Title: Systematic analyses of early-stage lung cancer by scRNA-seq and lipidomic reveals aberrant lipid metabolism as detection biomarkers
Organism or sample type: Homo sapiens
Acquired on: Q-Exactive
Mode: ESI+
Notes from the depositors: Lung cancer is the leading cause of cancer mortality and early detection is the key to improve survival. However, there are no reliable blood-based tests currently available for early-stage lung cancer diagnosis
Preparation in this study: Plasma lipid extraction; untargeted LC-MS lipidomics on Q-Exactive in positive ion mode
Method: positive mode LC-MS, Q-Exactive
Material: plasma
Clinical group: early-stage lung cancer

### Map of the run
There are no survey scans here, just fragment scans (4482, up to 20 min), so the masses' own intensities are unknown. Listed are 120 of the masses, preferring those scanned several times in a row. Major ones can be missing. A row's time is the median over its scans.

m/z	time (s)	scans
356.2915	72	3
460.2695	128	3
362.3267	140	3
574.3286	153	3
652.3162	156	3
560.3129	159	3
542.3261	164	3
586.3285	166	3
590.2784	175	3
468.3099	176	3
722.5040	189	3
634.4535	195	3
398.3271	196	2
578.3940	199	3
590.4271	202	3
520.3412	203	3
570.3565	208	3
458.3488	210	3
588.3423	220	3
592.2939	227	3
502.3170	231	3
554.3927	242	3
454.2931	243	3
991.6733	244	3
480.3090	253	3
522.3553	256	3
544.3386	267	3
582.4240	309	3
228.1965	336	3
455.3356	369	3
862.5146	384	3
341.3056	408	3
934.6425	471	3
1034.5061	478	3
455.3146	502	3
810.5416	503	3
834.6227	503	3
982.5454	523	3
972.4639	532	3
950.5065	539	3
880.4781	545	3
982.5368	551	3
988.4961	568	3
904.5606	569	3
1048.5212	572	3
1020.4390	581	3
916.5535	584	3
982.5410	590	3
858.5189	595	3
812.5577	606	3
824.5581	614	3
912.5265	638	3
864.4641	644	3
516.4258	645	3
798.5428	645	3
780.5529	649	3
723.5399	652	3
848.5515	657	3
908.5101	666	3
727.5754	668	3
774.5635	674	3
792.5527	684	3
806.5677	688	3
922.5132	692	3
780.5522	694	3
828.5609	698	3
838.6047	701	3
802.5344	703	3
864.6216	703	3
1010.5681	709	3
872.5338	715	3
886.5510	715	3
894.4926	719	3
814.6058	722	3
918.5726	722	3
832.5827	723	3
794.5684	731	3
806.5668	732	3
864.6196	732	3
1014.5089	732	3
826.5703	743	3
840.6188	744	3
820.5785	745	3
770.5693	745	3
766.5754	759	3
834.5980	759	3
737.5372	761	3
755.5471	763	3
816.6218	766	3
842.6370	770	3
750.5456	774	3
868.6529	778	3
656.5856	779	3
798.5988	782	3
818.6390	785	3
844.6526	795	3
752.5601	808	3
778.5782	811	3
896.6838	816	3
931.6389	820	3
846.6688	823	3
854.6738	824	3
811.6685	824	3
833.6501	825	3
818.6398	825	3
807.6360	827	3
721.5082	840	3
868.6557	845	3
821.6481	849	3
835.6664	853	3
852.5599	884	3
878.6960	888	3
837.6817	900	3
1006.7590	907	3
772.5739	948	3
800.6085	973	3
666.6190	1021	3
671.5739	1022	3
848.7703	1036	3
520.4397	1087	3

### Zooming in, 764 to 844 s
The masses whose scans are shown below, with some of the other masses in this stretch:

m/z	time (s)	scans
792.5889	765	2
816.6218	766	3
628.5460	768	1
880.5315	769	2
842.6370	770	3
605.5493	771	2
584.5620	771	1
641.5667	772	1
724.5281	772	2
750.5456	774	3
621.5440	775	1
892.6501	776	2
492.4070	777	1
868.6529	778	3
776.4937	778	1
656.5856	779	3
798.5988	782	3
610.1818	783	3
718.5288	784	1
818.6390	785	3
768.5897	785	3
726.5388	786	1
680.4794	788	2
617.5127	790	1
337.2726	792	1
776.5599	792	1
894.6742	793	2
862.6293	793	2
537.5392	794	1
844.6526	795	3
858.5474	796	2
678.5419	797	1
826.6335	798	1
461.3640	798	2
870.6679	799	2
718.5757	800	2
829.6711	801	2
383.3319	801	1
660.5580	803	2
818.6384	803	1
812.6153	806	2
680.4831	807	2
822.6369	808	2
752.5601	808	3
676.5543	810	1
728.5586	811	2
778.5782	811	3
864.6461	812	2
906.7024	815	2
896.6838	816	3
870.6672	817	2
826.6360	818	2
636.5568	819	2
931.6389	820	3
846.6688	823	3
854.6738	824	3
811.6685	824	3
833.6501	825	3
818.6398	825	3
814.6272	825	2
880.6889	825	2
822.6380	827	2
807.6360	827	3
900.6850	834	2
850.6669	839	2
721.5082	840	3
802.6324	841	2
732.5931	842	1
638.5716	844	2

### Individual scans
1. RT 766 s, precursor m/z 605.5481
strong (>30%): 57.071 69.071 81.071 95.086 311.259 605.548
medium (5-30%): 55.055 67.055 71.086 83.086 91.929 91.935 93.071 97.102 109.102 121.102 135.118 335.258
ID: By mass alone: 135.118 C10H15+, 109.102 C8H13+, 97.102 C7H13+, 95.086 C7H11+, 93.071 C7H9+, 83.086 C6H11+, 81.071 C6H9+, 71.086 C5H11+, 69.071 C5H9+, 67.055 C5H7+, 57.071 C4H9+, 55.055 C4H7+. Candidate ion formulas, none certain: C39H73O4+, score 0.34; C34H73N2O6+, score 0.25. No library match.

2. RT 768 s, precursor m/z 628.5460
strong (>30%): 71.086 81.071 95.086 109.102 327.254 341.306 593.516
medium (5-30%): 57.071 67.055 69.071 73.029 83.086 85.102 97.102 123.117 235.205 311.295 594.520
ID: Best ion formula, uncertain: C37H74NO6+.
Assigned peaks: 57.071 C4H9+ | 67.055 C5H7+ | 69.071 C5H9+ | 71.086 C5H11+ | 73.029 C3H5O2+ | 81.071 C6H9+ | 83.086 C6H11+ | 85.102 C6H13+ | 95.086 C7H11+ | 97.102 C7H13+ | 109.102 C8H13+ | 123.117 C9H15+ | 235.205 C16H27O+ | 311.295 C20H39O2+ | 327.254 C19H35O4+ | 341.306 C21H41O3+ | 593.516 C37H69O5+ (H2O + NH3 lost)

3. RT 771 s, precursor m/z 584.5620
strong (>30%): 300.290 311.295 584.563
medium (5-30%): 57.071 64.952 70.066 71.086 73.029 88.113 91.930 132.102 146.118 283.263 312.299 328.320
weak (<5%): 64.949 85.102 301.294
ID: Likely formula C36H73NO4 ([M+H]+, ion C36H74NO4+).
Assigned peaks: 57.071 C4H9+ | 70.066 C4H8N+ | 71.086 C5H11+ | 73.029 C3H5O2+ | 85.102 C6H13+ | 88.113 C5H14N+ | 132.102 C6H14NO2+ | 146.118 C7H16NO2+ | 283.263 C18H35O2+ | 300.290 C18H38NO2+ | 311.295 C20H39O2+ | 328.320 C20H42NO2+ | 584.563 precursor

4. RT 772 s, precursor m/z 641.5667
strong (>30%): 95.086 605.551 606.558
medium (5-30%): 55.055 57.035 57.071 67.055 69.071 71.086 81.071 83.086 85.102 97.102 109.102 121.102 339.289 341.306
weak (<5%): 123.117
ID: Best ion formula, uncertain: C39H77O6+.
Assigned peaks: 55.055 C4H7+ | 57.035 C3H5O+ | 57.071 C4H9+ | 67.055 C5H7+ | 69.071 C5H9+ | 71.086 C5H11+ | 81.071 C6H9+ | 83.086 C6H11+ | 85.102 C6H13+ | 95.086 C7H11+ | 97.102 C7H13+ | 109.102 C8H13+ | 121.102 C9H13+ | 123.117 C9H15+ | 339.289 C21H39O3+ | 341.306 C21H41O3+ | 605.551 C39H73O4+ (2 H2O lost)

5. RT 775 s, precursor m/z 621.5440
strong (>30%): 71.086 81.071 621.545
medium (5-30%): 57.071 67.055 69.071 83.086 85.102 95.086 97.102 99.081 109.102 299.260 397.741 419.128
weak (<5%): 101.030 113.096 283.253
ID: Best ion formula, uncertain: C39H73O5+.
Assigned peaks: 57.071 C4H9+ | 67.055 C5H7+ | 69.071 C5H9+ | 71.086 C5H11+ | 81.071 C6H9+ | 83.086 C6H11+ | 85.102 C6H13+ | 95.086 C7H11+ | 97.102 C7H13+ | 99.081 C6H11O+ | 109.102 C8H13+ | 113.096 C7H13O+ | 299.260 C18H35O3+ | 621.545 precursor

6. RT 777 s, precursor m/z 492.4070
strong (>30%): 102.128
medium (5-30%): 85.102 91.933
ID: Best ion formula, uncertain: C30H54NO4+.
Assigned peaks: 85.102 C6H13+

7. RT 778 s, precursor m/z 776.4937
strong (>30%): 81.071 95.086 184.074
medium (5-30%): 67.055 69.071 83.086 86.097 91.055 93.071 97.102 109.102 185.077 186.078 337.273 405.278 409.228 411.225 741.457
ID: Losses from the precursor: H2O + NH3 to 741.457. By mass alone: 109.102 C8H13+, 97.102 C7H13+, 95.086 C7H11+, 93.071 C7H9+, 91.055 C7H7+, 86.097 C5H12N+, 83.086 C6H11+, 81.071 C6H9+, 69.071 C5H9+, 67.055 C5H7+. Formula: undetermined. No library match.

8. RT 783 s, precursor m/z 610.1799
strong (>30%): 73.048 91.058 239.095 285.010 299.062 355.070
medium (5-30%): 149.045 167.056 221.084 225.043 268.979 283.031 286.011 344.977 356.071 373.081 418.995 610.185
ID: Reads as siloxane background ion.

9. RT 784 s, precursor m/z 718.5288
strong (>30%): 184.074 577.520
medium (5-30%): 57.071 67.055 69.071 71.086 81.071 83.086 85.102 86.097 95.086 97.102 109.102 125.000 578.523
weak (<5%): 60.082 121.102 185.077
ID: By mass alone: 109.102 C8H13+, 97.102 C7H13+, 95.086 C7H11+, 86.097 C5H12N+, 85.102 C6H13+, 83.086 C6H11+, 81.071 C6H9+, 71.086 C5H11+, 69.071 C5H9+, 67.055 C5H7+, 57.071 C4H9+. Formula: undetermined. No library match.

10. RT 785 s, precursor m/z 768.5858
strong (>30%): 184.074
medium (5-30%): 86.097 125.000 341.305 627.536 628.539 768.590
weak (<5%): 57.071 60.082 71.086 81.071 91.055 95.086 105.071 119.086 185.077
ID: Best ion formula, uncertain: C44H83NO7P+. Class: Glycerophospholipids.
Assigned peaks: 81.071 C6H9+ | 86.097 C5H12N+ | 91.055 C7H7+ | 95.086 C7H11+ | 125.000 C2H6O4P+ | 184.074 C5H15NO4P+ | 341.305 C21H41O3+ | 627.536 C41H71O4+ | 768.590 precursor

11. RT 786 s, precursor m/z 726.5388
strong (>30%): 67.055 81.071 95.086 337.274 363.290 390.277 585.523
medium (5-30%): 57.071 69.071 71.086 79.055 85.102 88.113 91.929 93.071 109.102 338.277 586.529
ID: A weak lead: PE O-36:4, C41H76NO7P, [M+H]+.
Assigned peaks: 57.071 C4H9+ | 67.055 C5H7+ | 69.071 C5H9+ | 71.086 C5H11+ | 79.055 C6H7+ | 81.071 C6H9+ | 85.102 C6H13+ | 88.113 C5H14N+ | 93.071 C7H9+ | 95.086 C7H11+ | 109.102 C8H13+ | 337.274 C21H37O3+ | 363.290 C23H39O3+ | 390.277 C20H41NO4P+

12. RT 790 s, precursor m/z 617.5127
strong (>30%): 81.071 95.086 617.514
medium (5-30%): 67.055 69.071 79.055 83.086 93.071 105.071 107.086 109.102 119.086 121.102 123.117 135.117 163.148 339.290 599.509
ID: Best ion formula, uncertain: C39H69O5+.
Assigned peaks: 67.055 C5H7+ | 69.071 C5H9+ | 79.055 C6H7+ | 81.071 C6H9+ | 83.086 C6H11+ | 93.071 C7H9+ | 95.086 C7H11+ | 105.071 C8H9+ | 107.086 C8H11+ | 109.102 C8H13+ | 119.086 C9H11+ | 121.102 C9H13+ | 123.117 C9H15+ | 135.117 C10H15+ | 163.148 C12H19+ | 339.290 C21H39O3+ | 599.509 C39H67O4+ (H2O lost) | 617.514 precursor

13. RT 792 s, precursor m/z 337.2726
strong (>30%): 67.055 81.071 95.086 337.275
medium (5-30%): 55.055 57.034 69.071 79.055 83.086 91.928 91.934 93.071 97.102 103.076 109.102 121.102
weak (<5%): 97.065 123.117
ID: A weak lead: MG 18:2, C21H38O4, [M+H-H2O]+.
Assigned peaks: 55.055 C4H7+ | 57.034 C3H5O+ | 67.055 C5H7+ | 69.071 C5H9+ | 79.055 C6H7+ | 81.071 C6H9+ | 83.086 C6H11+ | 93.071 C7H9+ | 95.086 C7H11+ | 97.065 C6H9O+ | 97.102 C7H13+ | 103.076 C5H11O2+ | 109.102 C8H13+ | 121.102 C9H13+ | 123.117 C9H15+ | 337.275 precursor

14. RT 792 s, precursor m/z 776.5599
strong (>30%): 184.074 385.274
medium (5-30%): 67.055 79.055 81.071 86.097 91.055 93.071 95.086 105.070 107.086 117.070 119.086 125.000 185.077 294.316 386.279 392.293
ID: Best ion formula, uncertain: C45H79NO7P+.
Assigned peaks: 67.055 C5H7+ | 79.055 C6H7+ | 81.071 C6H9+ | 86.097 C5H12N+ | 91.055 C7H7+ | 93.071 C7H9+ | 95.086 C7H11+ | 105.070 C8H9+ | 107.086 C8H11+ | 117.070 C9H9+ | 119.086 C9H11+ | 125.000 C2H6O4P+ | 184.074 C5H15NO4P+ | 294.316 C20H40N+ | 392.293 C20H43NO4P+

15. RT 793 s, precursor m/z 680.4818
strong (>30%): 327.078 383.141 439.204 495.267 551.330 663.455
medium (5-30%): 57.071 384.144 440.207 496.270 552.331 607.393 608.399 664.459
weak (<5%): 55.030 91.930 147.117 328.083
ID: Likely Tris(2,4-di-tert-butylphenyl)phosphate, CC(C)(C)c1ccc(OP(=O)(Oc2ccc(C(C)(C)C)cc2C(C)(C)C)Oc2ccc(C(C)(C)C)cc2C(C)(C)C)c(C(C)(C)C)c1 (C42H63O4P, [M+NH4]+).
Assigned peaks: 57.071 C4H9+ (*C(C)(C)C) | 327.078 C18H16O4P+ | 383.141 C22H24O4P+ | 439.204 C26H32O4P+ | 495.267 C30H40O4P+ (C12H27N lost) | 551.330 C34H48O4P+ (C8H19N lost) | 607.393 C38H56O4P+ (C4H11N lost) | 663.455 C42H64O4P+ (NH3 lost)
Structure candidates for C42H63O4P [M+NH4]+, most likely first: Tris(2,4-di-tert-butylphenyl)phosphate, CC(C)(C)c1ccc(OP(=O)(Oc2ccc(C(C)(C)C)cc2C(C)(C)C)Oc2ccc(C(C)(C)C)cc2C(C)(C)C)c(C(C)(C)C)c1, p=0.85 | not listed, p=0.15

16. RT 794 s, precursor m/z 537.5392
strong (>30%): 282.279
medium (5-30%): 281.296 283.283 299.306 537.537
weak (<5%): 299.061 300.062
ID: [M+H]+ of C34H68N2O2; probably N-[2-(hexadecanoylamino)ethyl]hexadecanamide, CCCCCCCCCCCCCCCC(=O)NCCNC(=O)CCCCCCCCCCCCCCC or a near isomer.
Assigned peaks: 281.296 C18H37N2+ | 282.279 C18H36NO+ | 299.306 C18H39N2O+ | 537.537 precursor

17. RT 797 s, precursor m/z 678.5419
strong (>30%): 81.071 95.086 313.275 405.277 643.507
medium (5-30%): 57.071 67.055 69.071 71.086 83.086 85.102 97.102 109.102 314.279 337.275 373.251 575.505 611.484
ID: Losses from the precursor: H2O + NH3 to 643.507. By mass alone: 109.102 C8H13+, 97.102 C7H13+, 95.086 C7H11+, 85.102 C6H13+, 83.086 C6H11+, 81.071 C6H9+, 71.086 C5H11+, 69.071 C5H9+, 67.055 C5H7+, 57.071 C4H9+. Formula: undetermined. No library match.

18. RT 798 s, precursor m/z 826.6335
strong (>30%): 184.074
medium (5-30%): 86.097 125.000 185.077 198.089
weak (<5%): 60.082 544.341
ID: Best ion formula, uncertain: C47H89NO8P+.
Assigned peaks: 60.082 C3H10N+ | 86.097 C5H12N+ | 125.000 C2H6O4P+ | 184.074 C5H15NO4P+ | 198.089 C6H17NO4P+ | 544.341 C28H51NO7P+

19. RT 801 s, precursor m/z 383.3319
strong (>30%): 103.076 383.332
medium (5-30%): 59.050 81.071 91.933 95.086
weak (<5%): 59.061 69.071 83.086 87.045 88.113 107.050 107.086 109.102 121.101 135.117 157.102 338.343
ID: Composition C27H43O+; not identified further. A better scan would help confirm this.

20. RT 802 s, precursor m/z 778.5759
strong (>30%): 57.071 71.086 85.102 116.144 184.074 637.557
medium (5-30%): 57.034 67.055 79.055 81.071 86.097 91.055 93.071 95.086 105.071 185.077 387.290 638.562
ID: Best ion formula, uncertain: C45H81NO7P+.
Assigned peaks: 57.034 C3H5O+ | 57.071 C4H9+ | 67.055 C5H7+ | 71.086 C5H11+ | 79.055 C6H7+ | 81.071 C6H9+ | 85.102 C6H13+ | 86.097 C5H12N+ | 91.055 C7H7+ | 93.071 C7H9+ | 95.086 C7H11+ | 105.071 C8H9+ | 116.144 C7H18N+ | 184.074 C5H15NO4P+ | 387.290 C25H39O3+

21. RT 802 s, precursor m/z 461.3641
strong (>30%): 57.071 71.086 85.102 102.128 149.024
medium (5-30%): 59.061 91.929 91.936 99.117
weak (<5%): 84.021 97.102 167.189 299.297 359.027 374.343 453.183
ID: [M+H]+ of C29H48O4; a weak lead is CC(C)CCCCCCCCOC(=O)c1ccccc1C(=O)OCCCCCCCC(C)C or something close to it.
Assigned peaks: 57.071 C4H9+ | 71.086 C5H11+ | 85.102 C6H13+ | 99.117 C7H15+ | 149.024 C8H5O3+
Structure candidates for C29H48O4 [M+H]+, most likely first: CC(C)CCCCCCCCOC(=O)c1ccccc1C(=O)OCCCCCCCC(C)C, p=0.10 | 1-O-decyl 2-O-undecyl benzene-1,2-dicarboxylate, CCCCCCCCCCCOC(=O)c1ccccc1C(=O)OCCCCCCCCCC, p=0.08 | CC(C)CCCCCCCCCCOC(=O)c1ccccc1C(=O)OCCCCCC(C)C, p=0.05 | 1-O-decyl 2-O-(9-methyldecyl) benzene-1,2-dicarboxylate, CCCCCCCCCCOC(=O)c1ccccc1C(=O)OCCCCCCCCC(C)C, p=0.04 | 2-O-(8-methylnonyl) 1-O-undecyl benzene-1,2-dicarboxylate, CCCCCCCCCCCOC(=O)c1ccccc1C(=O)OCCCCCCCC(C)C, p=0.03 | not listed, p=0.70

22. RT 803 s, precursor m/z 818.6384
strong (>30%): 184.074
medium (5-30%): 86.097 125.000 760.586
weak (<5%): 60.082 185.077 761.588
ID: Best ion formula, uncertain: C47H90NNaO6P+. Another ion of the same compound would help confirm this.
Assigned peaks: 86.097 C5H12N+

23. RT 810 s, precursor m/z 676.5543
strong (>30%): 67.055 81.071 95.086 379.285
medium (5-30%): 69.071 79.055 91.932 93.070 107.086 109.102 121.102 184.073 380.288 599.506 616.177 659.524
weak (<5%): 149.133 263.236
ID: Likely formula C41H70O6 ([M+NH4]+, ion C41H74NO6+).
Assigned peaks: 67.055 C5H7+ | 69.071 C5H9+ | 79.055 C6H7+ | 81.071 C6H9+ | 93.070 C7H9+ | 95.086 C7H11+ | 107.086 C8H11+ | 109.102 C8H13+ | 121.102 C9H13+ | 149.133 C11H17+ | 263.236 C18H31O+ | 379.285 C23H39O4+ | 599.506 C39H67O4+ (C2H7NO2 lost) | 659.524 C41H71O6+ (NH3 lost)

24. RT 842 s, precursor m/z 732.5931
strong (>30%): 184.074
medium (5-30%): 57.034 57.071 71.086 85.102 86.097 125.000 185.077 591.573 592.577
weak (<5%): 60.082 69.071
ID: Composition C41H83NO7P+; not identified further. Class: Glycerophospholipids. A better scan would help confirm this.
Assigned peaks: 57.034 C3H5O+ | 57.071 C4H9+ | 71.086 C5H11+ | 85.102 C6H13+ | 86.097 C5H12N+ | 125.000 C2H6O4P+ | 184.074 C5H15NO4P+ | 591.573 C39H75O3+ (C2H8NO4P lost)

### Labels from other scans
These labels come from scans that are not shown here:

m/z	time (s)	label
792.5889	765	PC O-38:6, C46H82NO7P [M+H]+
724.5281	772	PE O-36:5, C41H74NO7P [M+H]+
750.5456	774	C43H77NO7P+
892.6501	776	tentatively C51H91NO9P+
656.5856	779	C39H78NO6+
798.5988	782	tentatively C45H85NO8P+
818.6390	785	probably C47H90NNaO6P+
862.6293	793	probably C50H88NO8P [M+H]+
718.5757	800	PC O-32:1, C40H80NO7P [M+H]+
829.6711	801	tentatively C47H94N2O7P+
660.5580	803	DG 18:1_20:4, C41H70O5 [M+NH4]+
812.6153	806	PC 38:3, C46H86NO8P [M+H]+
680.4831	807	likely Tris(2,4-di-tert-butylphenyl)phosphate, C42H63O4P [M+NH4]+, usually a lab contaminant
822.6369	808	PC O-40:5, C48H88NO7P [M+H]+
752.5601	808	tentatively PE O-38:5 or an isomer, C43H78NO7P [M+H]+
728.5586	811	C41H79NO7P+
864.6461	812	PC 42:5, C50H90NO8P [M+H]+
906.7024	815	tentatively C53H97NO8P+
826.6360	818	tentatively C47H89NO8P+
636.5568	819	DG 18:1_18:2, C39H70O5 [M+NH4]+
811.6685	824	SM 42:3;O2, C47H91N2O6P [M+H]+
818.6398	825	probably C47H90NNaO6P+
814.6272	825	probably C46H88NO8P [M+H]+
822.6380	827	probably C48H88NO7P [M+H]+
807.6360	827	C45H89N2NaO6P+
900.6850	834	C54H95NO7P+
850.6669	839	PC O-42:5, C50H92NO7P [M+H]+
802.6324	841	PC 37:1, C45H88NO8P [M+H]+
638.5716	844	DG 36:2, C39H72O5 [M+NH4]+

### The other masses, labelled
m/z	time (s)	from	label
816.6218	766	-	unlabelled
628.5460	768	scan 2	tentatively C37H74NO6+
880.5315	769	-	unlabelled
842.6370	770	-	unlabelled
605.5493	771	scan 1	unlabelled
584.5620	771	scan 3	probably C36H73NO4 [M+H]+
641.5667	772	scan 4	tentatively C39H77O6+
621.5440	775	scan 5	tentatively C39H73O5+
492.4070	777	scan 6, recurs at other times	tentatively C30H54NO4+ (perhaps background, or a peak's tail)
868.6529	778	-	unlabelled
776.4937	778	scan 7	unlabelled
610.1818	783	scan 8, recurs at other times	probably a siloxane background ion (perhaps background, or a peak's tail)
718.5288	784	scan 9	unlabelled
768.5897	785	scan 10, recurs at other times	tentatively C44H83NO7P+ (perhaps background, or a peak's tail)
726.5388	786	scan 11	tentatively PE O-36:4, C41H76NO7P [M+H]+
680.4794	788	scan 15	likely Tris(2,4-di-tert-butylphenyl)phosphate, C42H63O4P [M+NH4]+, usually a lab contaminant
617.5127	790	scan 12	tentatively C39H69O5+
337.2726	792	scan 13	tentatively MG 18:2, C21H38O4 [M+H-H2O]+
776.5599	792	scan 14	tentatively C45H79NO7P+
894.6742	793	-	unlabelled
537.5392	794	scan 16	likely N-[2-(hexadecanoylamino)ethyl]hexadecanamide or an isomer, C34H68N2O2 [M+H]+, usually a lab contaminant
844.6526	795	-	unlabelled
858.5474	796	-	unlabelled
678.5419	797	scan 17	unlabelled
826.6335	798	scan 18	tentatively C47H89NO8P+
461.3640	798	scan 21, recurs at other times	tentatively CC(C)CCCCCCCCOC(=O)c1ccccc1C(=O)OCCCCCCCC(C)C or an isomer, C29H48O4 [M+H]+, usually a lab contaminant (perhaps background, or a peak's tail)
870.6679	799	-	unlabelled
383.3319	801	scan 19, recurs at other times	probably C27H43O+ (perhaps background, or a peak's tail)
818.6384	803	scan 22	tentatively C47H90NNaO6P+
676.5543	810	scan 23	probably C41H70O6 [M+NH4]+
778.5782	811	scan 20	tentatively C45H81NO7P+
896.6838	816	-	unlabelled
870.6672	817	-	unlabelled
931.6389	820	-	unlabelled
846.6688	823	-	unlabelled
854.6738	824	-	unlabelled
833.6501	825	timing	probably [M+Na]+ of the molecule that gives 811.6685 (SM 42:3;O2)
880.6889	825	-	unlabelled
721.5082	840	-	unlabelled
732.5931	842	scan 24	probably C41H83NO7P+

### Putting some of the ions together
- At 824 s, 2 masses probably come from one molecule, SM 42:3;O2 (C47H91N2O6P): 811.6685 [M+H]+ and 833.6501 [M+Na]+.